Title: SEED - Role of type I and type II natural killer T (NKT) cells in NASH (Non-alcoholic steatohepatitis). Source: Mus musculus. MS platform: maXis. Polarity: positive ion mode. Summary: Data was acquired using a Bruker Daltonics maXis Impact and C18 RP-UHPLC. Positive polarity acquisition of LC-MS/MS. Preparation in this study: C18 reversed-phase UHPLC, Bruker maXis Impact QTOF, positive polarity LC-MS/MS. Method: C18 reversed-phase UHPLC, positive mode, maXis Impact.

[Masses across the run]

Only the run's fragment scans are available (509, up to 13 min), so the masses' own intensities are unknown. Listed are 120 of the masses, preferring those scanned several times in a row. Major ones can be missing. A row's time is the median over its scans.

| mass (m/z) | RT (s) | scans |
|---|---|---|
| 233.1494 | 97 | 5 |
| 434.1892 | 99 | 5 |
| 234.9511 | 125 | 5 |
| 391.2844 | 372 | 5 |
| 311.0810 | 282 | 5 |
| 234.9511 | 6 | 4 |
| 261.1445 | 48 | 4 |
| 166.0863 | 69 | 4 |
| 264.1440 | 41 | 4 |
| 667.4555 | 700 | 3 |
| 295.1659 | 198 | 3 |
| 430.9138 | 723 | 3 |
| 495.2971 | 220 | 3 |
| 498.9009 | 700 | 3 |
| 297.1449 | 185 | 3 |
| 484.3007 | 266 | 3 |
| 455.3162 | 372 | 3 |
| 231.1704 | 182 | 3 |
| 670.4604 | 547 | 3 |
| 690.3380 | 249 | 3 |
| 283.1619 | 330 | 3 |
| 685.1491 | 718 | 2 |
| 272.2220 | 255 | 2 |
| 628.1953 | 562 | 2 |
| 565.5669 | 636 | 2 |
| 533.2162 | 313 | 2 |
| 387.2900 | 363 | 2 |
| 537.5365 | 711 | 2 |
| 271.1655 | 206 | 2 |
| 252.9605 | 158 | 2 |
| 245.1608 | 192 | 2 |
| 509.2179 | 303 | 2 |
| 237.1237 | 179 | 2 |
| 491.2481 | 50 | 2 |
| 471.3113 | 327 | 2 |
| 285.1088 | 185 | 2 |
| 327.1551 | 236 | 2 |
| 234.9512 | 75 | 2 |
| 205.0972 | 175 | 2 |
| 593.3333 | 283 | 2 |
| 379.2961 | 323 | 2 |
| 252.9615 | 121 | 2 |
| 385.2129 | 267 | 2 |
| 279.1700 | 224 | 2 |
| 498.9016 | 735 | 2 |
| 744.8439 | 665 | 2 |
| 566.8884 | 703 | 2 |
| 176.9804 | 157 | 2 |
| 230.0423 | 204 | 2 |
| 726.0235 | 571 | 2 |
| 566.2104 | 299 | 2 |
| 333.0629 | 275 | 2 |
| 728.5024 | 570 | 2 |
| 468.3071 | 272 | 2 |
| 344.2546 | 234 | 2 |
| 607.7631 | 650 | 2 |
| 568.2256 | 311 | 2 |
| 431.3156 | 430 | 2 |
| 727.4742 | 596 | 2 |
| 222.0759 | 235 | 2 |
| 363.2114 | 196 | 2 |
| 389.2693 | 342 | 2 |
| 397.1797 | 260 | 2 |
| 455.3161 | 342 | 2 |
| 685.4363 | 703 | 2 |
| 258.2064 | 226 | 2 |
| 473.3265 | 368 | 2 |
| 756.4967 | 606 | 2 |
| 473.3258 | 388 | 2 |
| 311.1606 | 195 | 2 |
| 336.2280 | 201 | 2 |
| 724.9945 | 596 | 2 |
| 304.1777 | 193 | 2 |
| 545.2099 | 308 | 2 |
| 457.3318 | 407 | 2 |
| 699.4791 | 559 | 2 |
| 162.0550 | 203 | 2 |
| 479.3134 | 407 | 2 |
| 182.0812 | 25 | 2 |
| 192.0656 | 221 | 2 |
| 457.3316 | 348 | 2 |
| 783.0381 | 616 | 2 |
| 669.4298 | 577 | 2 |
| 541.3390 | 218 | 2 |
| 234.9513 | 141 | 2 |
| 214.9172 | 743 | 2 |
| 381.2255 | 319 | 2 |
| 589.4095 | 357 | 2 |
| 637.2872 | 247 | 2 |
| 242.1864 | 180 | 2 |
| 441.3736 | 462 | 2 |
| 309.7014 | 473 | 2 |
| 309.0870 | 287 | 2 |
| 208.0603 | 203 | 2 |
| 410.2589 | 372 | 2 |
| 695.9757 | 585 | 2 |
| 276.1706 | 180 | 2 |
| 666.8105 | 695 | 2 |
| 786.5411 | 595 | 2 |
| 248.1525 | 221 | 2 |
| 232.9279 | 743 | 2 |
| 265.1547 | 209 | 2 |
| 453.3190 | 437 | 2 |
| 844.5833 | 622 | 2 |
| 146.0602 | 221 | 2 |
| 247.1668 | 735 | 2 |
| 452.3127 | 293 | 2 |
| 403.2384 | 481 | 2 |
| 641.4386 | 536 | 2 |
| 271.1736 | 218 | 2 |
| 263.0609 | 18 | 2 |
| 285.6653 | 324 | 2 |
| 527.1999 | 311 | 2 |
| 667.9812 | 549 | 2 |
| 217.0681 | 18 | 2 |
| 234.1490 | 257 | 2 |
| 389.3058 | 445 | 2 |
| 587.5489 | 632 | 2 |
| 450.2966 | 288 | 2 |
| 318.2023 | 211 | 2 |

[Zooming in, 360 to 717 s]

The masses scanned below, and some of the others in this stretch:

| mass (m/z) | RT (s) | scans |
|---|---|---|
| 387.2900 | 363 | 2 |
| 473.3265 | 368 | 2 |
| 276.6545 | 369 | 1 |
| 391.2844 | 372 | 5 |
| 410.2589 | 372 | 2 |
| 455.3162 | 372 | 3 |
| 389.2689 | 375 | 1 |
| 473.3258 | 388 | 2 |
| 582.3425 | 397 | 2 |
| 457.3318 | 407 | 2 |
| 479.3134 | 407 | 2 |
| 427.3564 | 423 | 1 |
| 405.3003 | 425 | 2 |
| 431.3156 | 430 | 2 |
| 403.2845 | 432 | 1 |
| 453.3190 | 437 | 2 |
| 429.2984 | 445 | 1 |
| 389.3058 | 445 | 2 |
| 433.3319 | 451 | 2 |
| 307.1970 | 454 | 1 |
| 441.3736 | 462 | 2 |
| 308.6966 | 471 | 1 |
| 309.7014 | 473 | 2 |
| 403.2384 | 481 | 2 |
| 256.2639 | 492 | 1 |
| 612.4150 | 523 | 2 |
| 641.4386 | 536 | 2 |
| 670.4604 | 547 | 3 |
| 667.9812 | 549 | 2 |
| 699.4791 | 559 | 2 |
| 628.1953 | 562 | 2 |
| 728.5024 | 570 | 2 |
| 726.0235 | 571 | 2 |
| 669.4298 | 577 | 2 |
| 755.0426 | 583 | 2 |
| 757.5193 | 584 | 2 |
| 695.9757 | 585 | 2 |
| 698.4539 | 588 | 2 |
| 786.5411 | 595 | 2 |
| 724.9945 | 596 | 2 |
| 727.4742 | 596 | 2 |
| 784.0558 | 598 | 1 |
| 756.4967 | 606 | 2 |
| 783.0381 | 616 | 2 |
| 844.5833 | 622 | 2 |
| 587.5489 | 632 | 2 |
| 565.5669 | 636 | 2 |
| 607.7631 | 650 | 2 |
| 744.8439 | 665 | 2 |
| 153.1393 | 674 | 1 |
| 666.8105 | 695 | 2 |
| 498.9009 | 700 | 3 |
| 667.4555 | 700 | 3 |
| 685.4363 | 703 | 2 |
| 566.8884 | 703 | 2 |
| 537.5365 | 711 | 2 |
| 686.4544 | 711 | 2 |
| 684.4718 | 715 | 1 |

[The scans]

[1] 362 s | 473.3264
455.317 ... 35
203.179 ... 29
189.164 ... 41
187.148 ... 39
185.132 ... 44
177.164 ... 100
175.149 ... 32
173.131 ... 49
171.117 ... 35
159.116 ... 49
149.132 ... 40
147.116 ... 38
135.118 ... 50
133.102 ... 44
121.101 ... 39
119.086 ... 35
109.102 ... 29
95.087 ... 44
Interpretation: Likely formula C29H44O5 ([M+H]+, ion C29H45O5+). Confidence 0.90.
Peak assignments: m/z 109.102 C8H13+; m/z 119.086 C9H11+; m/z 121.101 C9H13+; m/z 133.102 C10H13+; m/z 149.132 C11H17+; m/z 159.116 C12H15+; m/z 171.117 C13H15+; m/z 175.149 C13H19+; m/z 177.164 C13H21+; m/z 185.132 C14H17+; m/z 187.148 C14H19+; m/z 189.164 C14H21+; m/z 203.179 C15H23+; m/z 455.317 C29H43O4+

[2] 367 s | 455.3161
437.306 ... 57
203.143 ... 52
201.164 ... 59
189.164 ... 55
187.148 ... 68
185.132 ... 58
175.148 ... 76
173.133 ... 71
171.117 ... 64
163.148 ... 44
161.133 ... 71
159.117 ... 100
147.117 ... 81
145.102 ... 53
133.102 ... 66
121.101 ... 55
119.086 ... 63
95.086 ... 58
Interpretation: Comes out with scan 1, and the two masses fit one molecule, C29H44O5, as [M+H]+ there and [M+H-H2O]+ here. The ion is then C29H43O4+.
Peak assignments: m/z 95.086 C7H11+; m/z 119.086 C9H11+; m/z 121.101 C9H13+; m/z 133.102 C10H13+; m/z 145.102 C11H13+; m/z 147.117 C11H15+; m/z 159.117 C12H15+; m/z 161.133 C12H17+; m/z 163.148 C12H19+; m/z 171.117 C13H15+; m/z 173.133 C13H17+; m/z 175.148 C13H19+; m/z 185.132 C14H17+; m/z 187.148 C14H19+; m/z 189.164 C14H21+; m/z 201.164 C15H21+; m/z 203.143 C14H19O+; m/z 437.306 C29H41O3+

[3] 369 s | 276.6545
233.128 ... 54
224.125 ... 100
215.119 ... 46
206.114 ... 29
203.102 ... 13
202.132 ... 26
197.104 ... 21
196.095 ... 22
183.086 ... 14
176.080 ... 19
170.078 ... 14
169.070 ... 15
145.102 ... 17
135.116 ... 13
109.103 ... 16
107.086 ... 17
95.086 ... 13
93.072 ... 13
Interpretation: No formula scored well. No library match.

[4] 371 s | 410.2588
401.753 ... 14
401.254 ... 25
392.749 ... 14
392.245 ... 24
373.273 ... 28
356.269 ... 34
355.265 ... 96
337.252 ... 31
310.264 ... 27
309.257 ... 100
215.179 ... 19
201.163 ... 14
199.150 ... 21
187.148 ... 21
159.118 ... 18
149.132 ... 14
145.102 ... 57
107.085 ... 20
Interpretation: Small ions: 149.132 C11H17+, 145.102 C11H13+, 107.085 C8H11+. No formula scored well. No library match.

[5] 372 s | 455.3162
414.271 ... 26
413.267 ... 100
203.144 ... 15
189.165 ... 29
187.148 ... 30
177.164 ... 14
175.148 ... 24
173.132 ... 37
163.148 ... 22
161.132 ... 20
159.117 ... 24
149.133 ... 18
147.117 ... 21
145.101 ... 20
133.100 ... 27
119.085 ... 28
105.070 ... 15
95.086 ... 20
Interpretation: Elutes with scan 1, and together they fit one molecule, C29H44O5, as [M+H]+ there and [M+H-H2O]+ here. So this ion is probably C29H43O4+.
Peak assignments: m/z 95.086 C7H11+; m/z 105.070 C8H9+; m/z 119.085 C9H11+; m/z 145.101 C11H13+; m/z 147.117 C11H15+; m/z 149.133 C11H17+; m/z 159.117 C12H15+; m/z 161.132 C12H17+; m/z 163.148 C12H19+; m/z 173.132 C13H17+; m/z 175.148 C13H19+; m/z 177.164 C13H21+; m/z 187.148 C14H19+; m/z 189.165 C14H21+; m/z 203.144 C14H19O+

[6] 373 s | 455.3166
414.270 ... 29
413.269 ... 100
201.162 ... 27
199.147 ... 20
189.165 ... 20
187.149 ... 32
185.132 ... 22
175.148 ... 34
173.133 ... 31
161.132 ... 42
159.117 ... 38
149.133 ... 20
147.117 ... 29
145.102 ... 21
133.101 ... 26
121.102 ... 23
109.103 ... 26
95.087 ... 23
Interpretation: Comes out with scan 1, and the two masses fit one molecule, C29H44O5, as [M+H]+ there and [M+H-H2O]+ here. That would make the ion C29H43O4+.
Peak assignments: m/z 121.102 C9H13+; m/z 133.101 C10H13+; m/z 145.102 C11H13+; m/z 147.117 C11H15+; m/z 149.133 C11H17+; m/z 159.117 C12H15+; m/z 161.132 C12H17+; m/z 173.133 C13H17+; m/z 175.148 C13H19+; m/z 185.132 C14H17+; m/z 187.149 C14H19+; m/z 189.165 C14H21+; m/z 413.269 C26H37O4+

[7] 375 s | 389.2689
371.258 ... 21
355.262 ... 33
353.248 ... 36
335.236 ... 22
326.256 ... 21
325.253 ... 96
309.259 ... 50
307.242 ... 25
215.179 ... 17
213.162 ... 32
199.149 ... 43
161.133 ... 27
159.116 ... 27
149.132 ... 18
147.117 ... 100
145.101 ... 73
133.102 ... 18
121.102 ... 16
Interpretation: Ion formula C24H37O4+; adduct and structure open. Confidence 1.00. Likely class: Steroids and steroid derivatives.
Peak assignments: m/z 121.102 C9H13+; m/z 133.102 C10H13+; m/z 145.101 C11H13+; m/z 147.117 C11H15+; m/z 149.132 C11H17+; m/z 159.116 C12H15+; m/z 161.133 C12H17+; m/z 199.149 C15H19+; m/z 215.179 C16H23+; m/z 307.242 C23H31+; m/z 309.259 C23H33+; m/z 325.253 C23H33O+; m/z 335.236 C24H31O+; m/z 353.248 C24H33O2+; m/z 371.258 C24H35O3+

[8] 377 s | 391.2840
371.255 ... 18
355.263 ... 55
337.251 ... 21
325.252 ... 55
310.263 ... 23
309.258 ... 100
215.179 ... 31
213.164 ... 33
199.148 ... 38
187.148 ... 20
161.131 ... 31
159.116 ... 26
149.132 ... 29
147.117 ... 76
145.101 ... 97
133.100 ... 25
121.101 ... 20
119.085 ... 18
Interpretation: Tentative: 12-Ketolithocholic acid (C24H38O4, [M+H]+), CC(CCC(=O)O)C1CCC2C3CCC4CC(O)CCC4(C)C3CC(=O)C12C, or a close isomer.
Peak assignments: m/z 119.085 C9H11+; m/z 121.101 C9H13+; m/z 145.101 C11H13+; m/z 147.117 C11H15+; m/z 149.132 C11H17+; m/z 187.148 C14H19+; m/z 199.148 C15H19+; m/z 213.164 C16H21+; m/z 215.179 C16H23+; m/z 309.258 C23H33+; m/z 355.263 C24H35O2+

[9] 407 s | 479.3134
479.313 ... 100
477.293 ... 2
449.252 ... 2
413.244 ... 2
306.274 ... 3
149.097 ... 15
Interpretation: Ion formula C29H44NaO4+; adduct and structure open. Another ion of the same compound would help confirm this. Confidence 0.95.
Peak assignments: m/z 149.097 C10H13O+; m/z 479.313 C29H44NaO4+ (precursor)

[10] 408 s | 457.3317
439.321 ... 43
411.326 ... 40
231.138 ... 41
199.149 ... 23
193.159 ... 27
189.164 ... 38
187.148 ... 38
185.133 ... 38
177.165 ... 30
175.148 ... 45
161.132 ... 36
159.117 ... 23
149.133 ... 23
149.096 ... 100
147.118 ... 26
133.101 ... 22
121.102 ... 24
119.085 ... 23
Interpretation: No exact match. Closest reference: Betulonic acid, C=C(C)C1CCC2(C(=O)O)CCC3(C)C(CCC4C5(C)CCC(=O)C(C)(C)C5CCC43C)C12 ([M+H]+ 455.3520), shifted by +1.9793 (+O -CH2). (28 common, 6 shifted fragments) So [M+H]+ of C29H44O4. The formula is firmer than the structure.
Peak assignments: m/z 119.085 C9H11+; m/z 121.102 C9H13+; m/z 133.101 C10H13+; m/z 147.118 C11H15+; m/z 149.096 C10H13O+; m/z 149.133 C11H17+; m/z 159.117 C12H15+; m/z 175.148 C13H19+; m/z 177.165 C13H21+; m/z 185.133 C14H17+; m/z 187.148 C14H19+; m/z 189.164 C14H21+; m/z 193.159 C13H21O+; m/z 199.149 C15H19+; m/z 411.326 C28H43O2+; m/z 439.321 C29H43O3+

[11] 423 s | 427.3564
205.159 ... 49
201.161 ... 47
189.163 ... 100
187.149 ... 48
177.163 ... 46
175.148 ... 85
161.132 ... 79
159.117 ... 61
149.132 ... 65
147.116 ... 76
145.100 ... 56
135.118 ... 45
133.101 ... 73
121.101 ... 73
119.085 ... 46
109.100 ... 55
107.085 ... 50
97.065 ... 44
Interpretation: Ion formula C29H47O2+; adduct and structure open. Confidence 1.00.
Peak assignments: m/z 97.065 C6H9O+; m/z 107.085 C8H11+; m/z 121.101 C9H13+; m/z 133.101 C10H13+; m/z 135.118 C10H15+; m/z 159.117 C12H15+; m/z 175.148 C13H19+; m/z 177.163 C13H21+; m/z 187.149 C14H19+; m/z 189.163 C14H21+; m/z 205.159 C14H21O+

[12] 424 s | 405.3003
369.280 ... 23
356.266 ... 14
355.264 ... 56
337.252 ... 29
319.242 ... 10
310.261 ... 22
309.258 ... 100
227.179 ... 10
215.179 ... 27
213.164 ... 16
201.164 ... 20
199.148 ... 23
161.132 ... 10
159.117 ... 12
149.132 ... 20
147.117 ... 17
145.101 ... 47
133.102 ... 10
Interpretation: Neutral formula C25H40O4 ([M+H]+); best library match methyl (3alpha)-3-hydroxy-12-oxocholan-24-oate, SMILES COC(=O)CCC(C)C1CCC2C3CCC4CC(O)CCC4(C)C3CC(=O)C12C. Stereochemistry is not determined.
Peak assignments: m/z 133.102 C10H13+; m/z 145.101 C11H13+; m/z 147.117 C11H15+; m/z 149.132 C11H17+; m/z 159.117 C12H15+; m/z 161.132 C12H17+; m/z 199.148 C15H19+; m/z 201.164 C15H21+; m/z 213.164 C16H21+; m/z 215.179 C16H23+; m/z 227.179 C17H23+; m/z 309.258 C23H33+; m/z 319.242 C24H31+; m/z 337.252 C24H33O+; m/z 355.264 C24H35O2+; m/z 369.280 C25H37O2+

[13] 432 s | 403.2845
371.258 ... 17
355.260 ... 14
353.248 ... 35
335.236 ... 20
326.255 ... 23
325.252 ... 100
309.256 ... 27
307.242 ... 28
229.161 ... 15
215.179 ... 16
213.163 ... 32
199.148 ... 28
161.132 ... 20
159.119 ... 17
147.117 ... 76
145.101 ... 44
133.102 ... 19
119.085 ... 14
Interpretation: Ion formula C25H39O4+; adduct and structure open. Confidence 0.97.
Peak assignments: m/z 119.085 C9H11+; m/z 145.101 C11H13+; m/z 147.117 C11H15+; m/z 161.132 C12H17+; m/z 199.148 C15H19+; m/z 215.179 C16H23+; m/z 307.242 C23H31+; m/z 325.252 C23H33O+; m/z 353.248 C24H33O2+; m/z 371.258 C24H35O3+

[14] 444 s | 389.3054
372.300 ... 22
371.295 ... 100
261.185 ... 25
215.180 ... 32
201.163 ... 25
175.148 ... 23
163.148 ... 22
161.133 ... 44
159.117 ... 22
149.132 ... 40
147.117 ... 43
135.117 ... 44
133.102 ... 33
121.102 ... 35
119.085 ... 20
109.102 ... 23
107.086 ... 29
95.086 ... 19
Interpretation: Ion formula C25H41O3+; adduct and structure open. Confidence 1.00.
Peak assignments: m/z 95.086 C7H11+; m/z 107.086 C8H11+; m/z 109.102 C8H13+; m/z 119.085 C9H11+; m/z 121.102 C9H13+; m/z 133.102 C10H13+; m/z 135.117 C10H15+; m/z 147.117 C11H15+; m/z 149.132 C11H17+; m/z 159.117 C12H15+; m/z 161.133 C12H17+; m/z 163.148 C12H19+; m/z 175.148 C13H19+; m/z 201.163 C15H21+; m/z 215.180 C16H23+; m/z 261.185 C17H25O2+; m/z 371.295 C25H39O2+
Chance of each structure for C25H42O4 [M+H-H2O]+: 23% Methyl Deoxycholate, COC(=O)CCC(C)C1CCC2C3CCC4CC(O)CCC4(C)C3CC(O)C12C; 3% COC1CCC2(C)C(CCC3C2CC(O)C2(C)C(C(C)CCC(=O)O)CCC32)C1; 74% not listed

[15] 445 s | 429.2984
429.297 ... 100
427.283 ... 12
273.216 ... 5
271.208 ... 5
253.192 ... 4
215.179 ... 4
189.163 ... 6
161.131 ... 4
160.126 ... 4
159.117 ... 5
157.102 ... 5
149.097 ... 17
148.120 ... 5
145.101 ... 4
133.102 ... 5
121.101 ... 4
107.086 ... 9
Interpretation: Best ion formula, uncertain: C25H42NaO4+. A better scan would help confirm this. Confidence 0.66.
Peak assignments: m/z 107.086 C8H11+; m/z 121.101 C9H13+; m/z 133.102 C10H13+; m/z 145.101 C11H13+; m/z 149.097 C10H13O+; m/z 157.102 C12H13+; m/z 159.117 C12H15+; m/z 189.163 C14H21+; m/z 215.179 C16H23+; m/z 429.297 C25H42NaO4+ (precursor)
Chance of each structure for C25H42O4 [M+Na]+: 4% Homochenodeoxycholic acid, CC(CCCC(=O)O)C1CCC2C3C(O)CC4CC(O)CCC4(C)C3CCC12C; 4% Methyl Deoxycholate, COC(=O)CCC(C)C1CCC2C3CCC4CC(O)CCC4(C)C3CC(O)C12C; 3% COC(=O)CCC(C)C1CCC2C3C(O)CC4CC(O)CCC4(C)C3CCC12C; 3% COC(=O)CCC(C)C1CCC2C3CC(O)C4CC(O)CCC4(C)C3CCC12C; 86% not listed

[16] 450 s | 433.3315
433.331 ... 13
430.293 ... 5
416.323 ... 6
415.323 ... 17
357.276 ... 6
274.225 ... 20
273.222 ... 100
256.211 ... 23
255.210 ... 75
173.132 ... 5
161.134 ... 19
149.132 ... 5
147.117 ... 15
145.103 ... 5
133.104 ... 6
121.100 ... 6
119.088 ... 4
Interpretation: Best ion formula, uncertain: C27H45O4+. The call may need more than this one scan. Confidence 0.68.
Peak assignments: m/z 147.117 C11H15+; m/z 149.132 C11H17+; m/z 255.210 C19H27+; m/z 273.222 C19H29O+; m/z 415.323 C27H43O3+; m/z 433.331 C27H45O4+ (precursor)
Chance of each structure for C27H44O4 [M+H]+: 11% Gitogenin, CC1CCC2(OC1)OC1CC3C4CCC5CC(O)C(O)CC5(C)C4CCC3(C)C1C2C; 7% CC1CCC2(OC1)OC1CC3C4CCC5C(O)C(O)CCC5(C)C4CCC3(C)C1C2C; 5% 5beta-spirostan-1beta,3alpha-diol, CC1CCC2(OC1)OC1CC3C4CCC5CC(O)CC(O)C5(C)C4CCC3(C)C1C2C; 77% not listed

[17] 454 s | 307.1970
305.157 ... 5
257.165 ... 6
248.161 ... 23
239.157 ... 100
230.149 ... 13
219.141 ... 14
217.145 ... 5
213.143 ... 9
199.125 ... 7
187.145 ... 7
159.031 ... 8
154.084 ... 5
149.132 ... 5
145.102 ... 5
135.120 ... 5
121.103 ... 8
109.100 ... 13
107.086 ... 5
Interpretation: Small ions: 149.132 C11H17+, 107.086 C8H11+. No formula scored well. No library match.

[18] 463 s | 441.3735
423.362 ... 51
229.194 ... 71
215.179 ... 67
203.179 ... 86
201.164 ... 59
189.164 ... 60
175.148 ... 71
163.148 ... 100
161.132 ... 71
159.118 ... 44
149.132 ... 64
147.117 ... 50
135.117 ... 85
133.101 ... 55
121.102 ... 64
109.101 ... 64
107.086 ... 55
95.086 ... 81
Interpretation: Ion formula C30H49O2+; adduct and structure open. Confidence 1.00.
Peak assignments: m/z 95.086 C7H11+; m/z 107.086 C8H11+; m/z 109.101 C8H13+; m/z 121.102 C9H13+; m/z 133.101 C10H13+; m/z 135.117 C10H15+; m/z 147.117 C11H15+; m/z 149.132 C11H17+; m/z 161.132 C12H17+; m/z 163.148 C12H19+; m/z 175.148 C13H19+; m/z 189.164 C14H21+; m/z 201.164 C15H21+; m/z 203.179 C15H23+; m/z 215.179 C16H23+; m/z 423.362 C30H47O+

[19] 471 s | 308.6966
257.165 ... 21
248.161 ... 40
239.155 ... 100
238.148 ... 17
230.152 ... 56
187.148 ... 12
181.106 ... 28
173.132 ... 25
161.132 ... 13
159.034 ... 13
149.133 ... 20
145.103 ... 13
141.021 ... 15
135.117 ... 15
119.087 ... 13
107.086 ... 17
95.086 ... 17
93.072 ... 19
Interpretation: Small ions: 107.086 C8H11+, 95.086 C7H11+. No formula scored well. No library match.

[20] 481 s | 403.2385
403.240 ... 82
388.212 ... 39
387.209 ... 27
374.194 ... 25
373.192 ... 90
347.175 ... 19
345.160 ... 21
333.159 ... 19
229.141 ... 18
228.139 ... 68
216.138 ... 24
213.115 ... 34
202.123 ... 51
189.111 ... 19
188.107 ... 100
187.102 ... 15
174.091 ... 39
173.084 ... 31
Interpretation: Possibly a dimer of the ion at 202.123. Losses from the precursor: C4H8 to 347.175. Formula candidates: C26H31N2O2+ 0.67. The first would be C26H30N2O2 as [M+H]+. Under C26H31N2O2+: assigned product ions: 373.192 C24H25N2O2+, 347.175 C22H23N2O2+, 345.160 C22H21N2O2+, 333.159 C21H21N2O2+, 228.139 C15H18NO+, 216.138 C14H18NO+, 202.123 C13H16NO+, 188.107 C12H14NO+, 174.091 C11H12NO+. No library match.

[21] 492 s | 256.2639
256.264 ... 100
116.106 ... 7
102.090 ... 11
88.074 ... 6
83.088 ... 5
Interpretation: Ion formula C16H34NO+; adduct and structure open. A better scan would help confirm this.

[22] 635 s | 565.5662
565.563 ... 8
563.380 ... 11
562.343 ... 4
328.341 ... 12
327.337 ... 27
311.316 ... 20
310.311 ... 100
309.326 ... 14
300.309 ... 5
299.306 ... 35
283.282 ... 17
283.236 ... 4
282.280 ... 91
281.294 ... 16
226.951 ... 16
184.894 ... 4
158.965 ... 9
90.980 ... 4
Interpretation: Likely N-[2-(hexadecanoylamino)ethyl]octadecanamide, CCCCCCCCCCCCCCCCCC(=O)NCCNC(=O)CCCCCCCCCCCCCCC or a close isomer (C36H72N2O2, [M+H]+). Confidence 0.72.
Peak assignments: m/z 282.280 C18H36NO+; m/z 299.306 C18H39N2O+; m/z 309.326 C20H41N2+; m/z 310.311 C20H40NO+; m/z 327.337 C20H43N2O+; m/z 565.563 C36H73N2O2+ (precursor)

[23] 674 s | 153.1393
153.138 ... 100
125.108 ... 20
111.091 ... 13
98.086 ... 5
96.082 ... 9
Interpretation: Best ion formula, uncertain: C9H17N2+. A better scan would help confirm this. Confidence 0.84.
Peak assignments: m/z 111.091 C6H11N2+; m/z 125.108 C7H13N2+; m/z 153.138 C9H17N2+ (precursor)

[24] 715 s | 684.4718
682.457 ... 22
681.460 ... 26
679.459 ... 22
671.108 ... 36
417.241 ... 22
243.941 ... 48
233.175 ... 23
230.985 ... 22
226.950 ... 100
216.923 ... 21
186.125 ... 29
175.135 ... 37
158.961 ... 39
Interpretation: Formula candidates: C34H72NO8P2+ 0.10. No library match.

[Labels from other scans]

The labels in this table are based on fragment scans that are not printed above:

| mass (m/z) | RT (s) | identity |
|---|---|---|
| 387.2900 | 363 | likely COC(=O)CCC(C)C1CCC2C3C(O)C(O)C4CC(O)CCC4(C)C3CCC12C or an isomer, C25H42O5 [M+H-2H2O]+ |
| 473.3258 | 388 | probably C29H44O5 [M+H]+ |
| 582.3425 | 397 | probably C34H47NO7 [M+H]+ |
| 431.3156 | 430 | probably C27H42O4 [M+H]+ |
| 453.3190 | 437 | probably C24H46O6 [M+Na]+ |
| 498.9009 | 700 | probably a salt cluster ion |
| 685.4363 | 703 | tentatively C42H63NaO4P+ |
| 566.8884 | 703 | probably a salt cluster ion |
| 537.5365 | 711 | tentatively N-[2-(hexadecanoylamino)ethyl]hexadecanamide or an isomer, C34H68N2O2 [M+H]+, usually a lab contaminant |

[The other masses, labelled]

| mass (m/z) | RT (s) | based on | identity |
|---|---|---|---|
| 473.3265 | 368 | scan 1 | probably C29H44O5 [M+H]+ |
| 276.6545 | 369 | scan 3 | unknown |
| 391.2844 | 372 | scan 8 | tentatively 12-Ketolithocholic acid or an isomer, C24H38O4 [M+H]+ |
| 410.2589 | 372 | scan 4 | unknown |
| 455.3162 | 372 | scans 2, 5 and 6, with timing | probably [M+H-H2O]+ of the molecule that gives 473.3265 (C29H44O5) |
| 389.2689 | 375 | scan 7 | C24H37O4+ |
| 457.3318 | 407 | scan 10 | probably C29H44O4 [M+H]+ |
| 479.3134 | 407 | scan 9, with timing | probably [M+Na]+ of the molecule that gives 457.3318 (C29H44O4) |
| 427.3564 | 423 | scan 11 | C29H47O2+ |
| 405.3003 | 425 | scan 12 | putatively methyl (3alpha)-3-hydroxy-12-oxocholan-24-oate, C25H40O4 [M+H]+ |
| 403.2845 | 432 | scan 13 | C25H39O4+ |
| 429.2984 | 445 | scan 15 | tentatively C25H42NaO4+ |
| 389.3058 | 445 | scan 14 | C25H41O3+ |
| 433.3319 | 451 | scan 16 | tentatively C27H45O4+ |
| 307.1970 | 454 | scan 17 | unknown |
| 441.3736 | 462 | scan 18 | C30H49O2+ |
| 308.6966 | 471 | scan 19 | unknown |
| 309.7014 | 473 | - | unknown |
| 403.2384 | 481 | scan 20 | unknown |
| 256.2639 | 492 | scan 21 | probably C16H34NO+ |
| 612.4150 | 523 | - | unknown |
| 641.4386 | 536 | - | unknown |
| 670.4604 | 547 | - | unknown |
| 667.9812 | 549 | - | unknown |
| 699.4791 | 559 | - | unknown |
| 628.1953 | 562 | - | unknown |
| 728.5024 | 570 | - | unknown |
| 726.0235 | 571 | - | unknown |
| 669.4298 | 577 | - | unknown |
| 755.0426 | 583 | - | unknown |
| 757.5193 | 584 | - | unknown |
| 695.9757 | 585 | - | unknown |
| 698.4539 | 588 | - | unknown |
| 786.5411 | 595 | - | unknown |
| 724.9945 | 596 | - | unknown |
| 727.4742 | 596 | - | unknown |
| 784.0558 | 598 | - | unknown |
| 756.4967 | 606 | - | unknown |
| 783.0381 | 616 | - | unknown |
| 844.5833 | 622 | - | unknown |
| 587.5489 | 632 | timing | probably [M+Na]+ of the molecule that gives 565.5669 (likely N-[2-(hexadecanoylamino)ethyl]octadecanamide or an isomer), usually a lab contaminant |
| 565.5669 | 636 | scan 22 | likely N-[2-(hexadecanoylamino)ethyl]octadecanamide or an isomer, C36H72N2O2 [M+H]+, usually a lab contaminant |
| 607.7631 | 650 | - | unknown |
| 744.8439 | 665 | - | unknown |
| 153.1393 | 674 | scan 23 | tentatively C9H17N2+ |
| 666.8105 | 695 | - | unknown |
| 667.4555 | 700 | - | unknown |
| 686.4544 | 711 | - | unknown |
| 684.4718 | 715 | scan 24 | unknown |

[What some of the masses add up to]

- At 368 s, 2 masses probably come from one molecule, C29H44O5: 473.3265 [M+H]+ and 455.3162 [M+H-H2O]+.
- At 407 s, 2 masses probably come from one molecule, C29H44O4: 457.3318 [M+H]+ and 479.3134 [M+Na]+.
- At 636 s, 2 masses probably come from one molecule, likely N-[2-(hexadecanoylamino)ethyl]octadecanamide or an isomer (C36H72N2O2), usually a lab contaminant: 565.5669 [M+H]+ and 587.5489 [M+Na]+.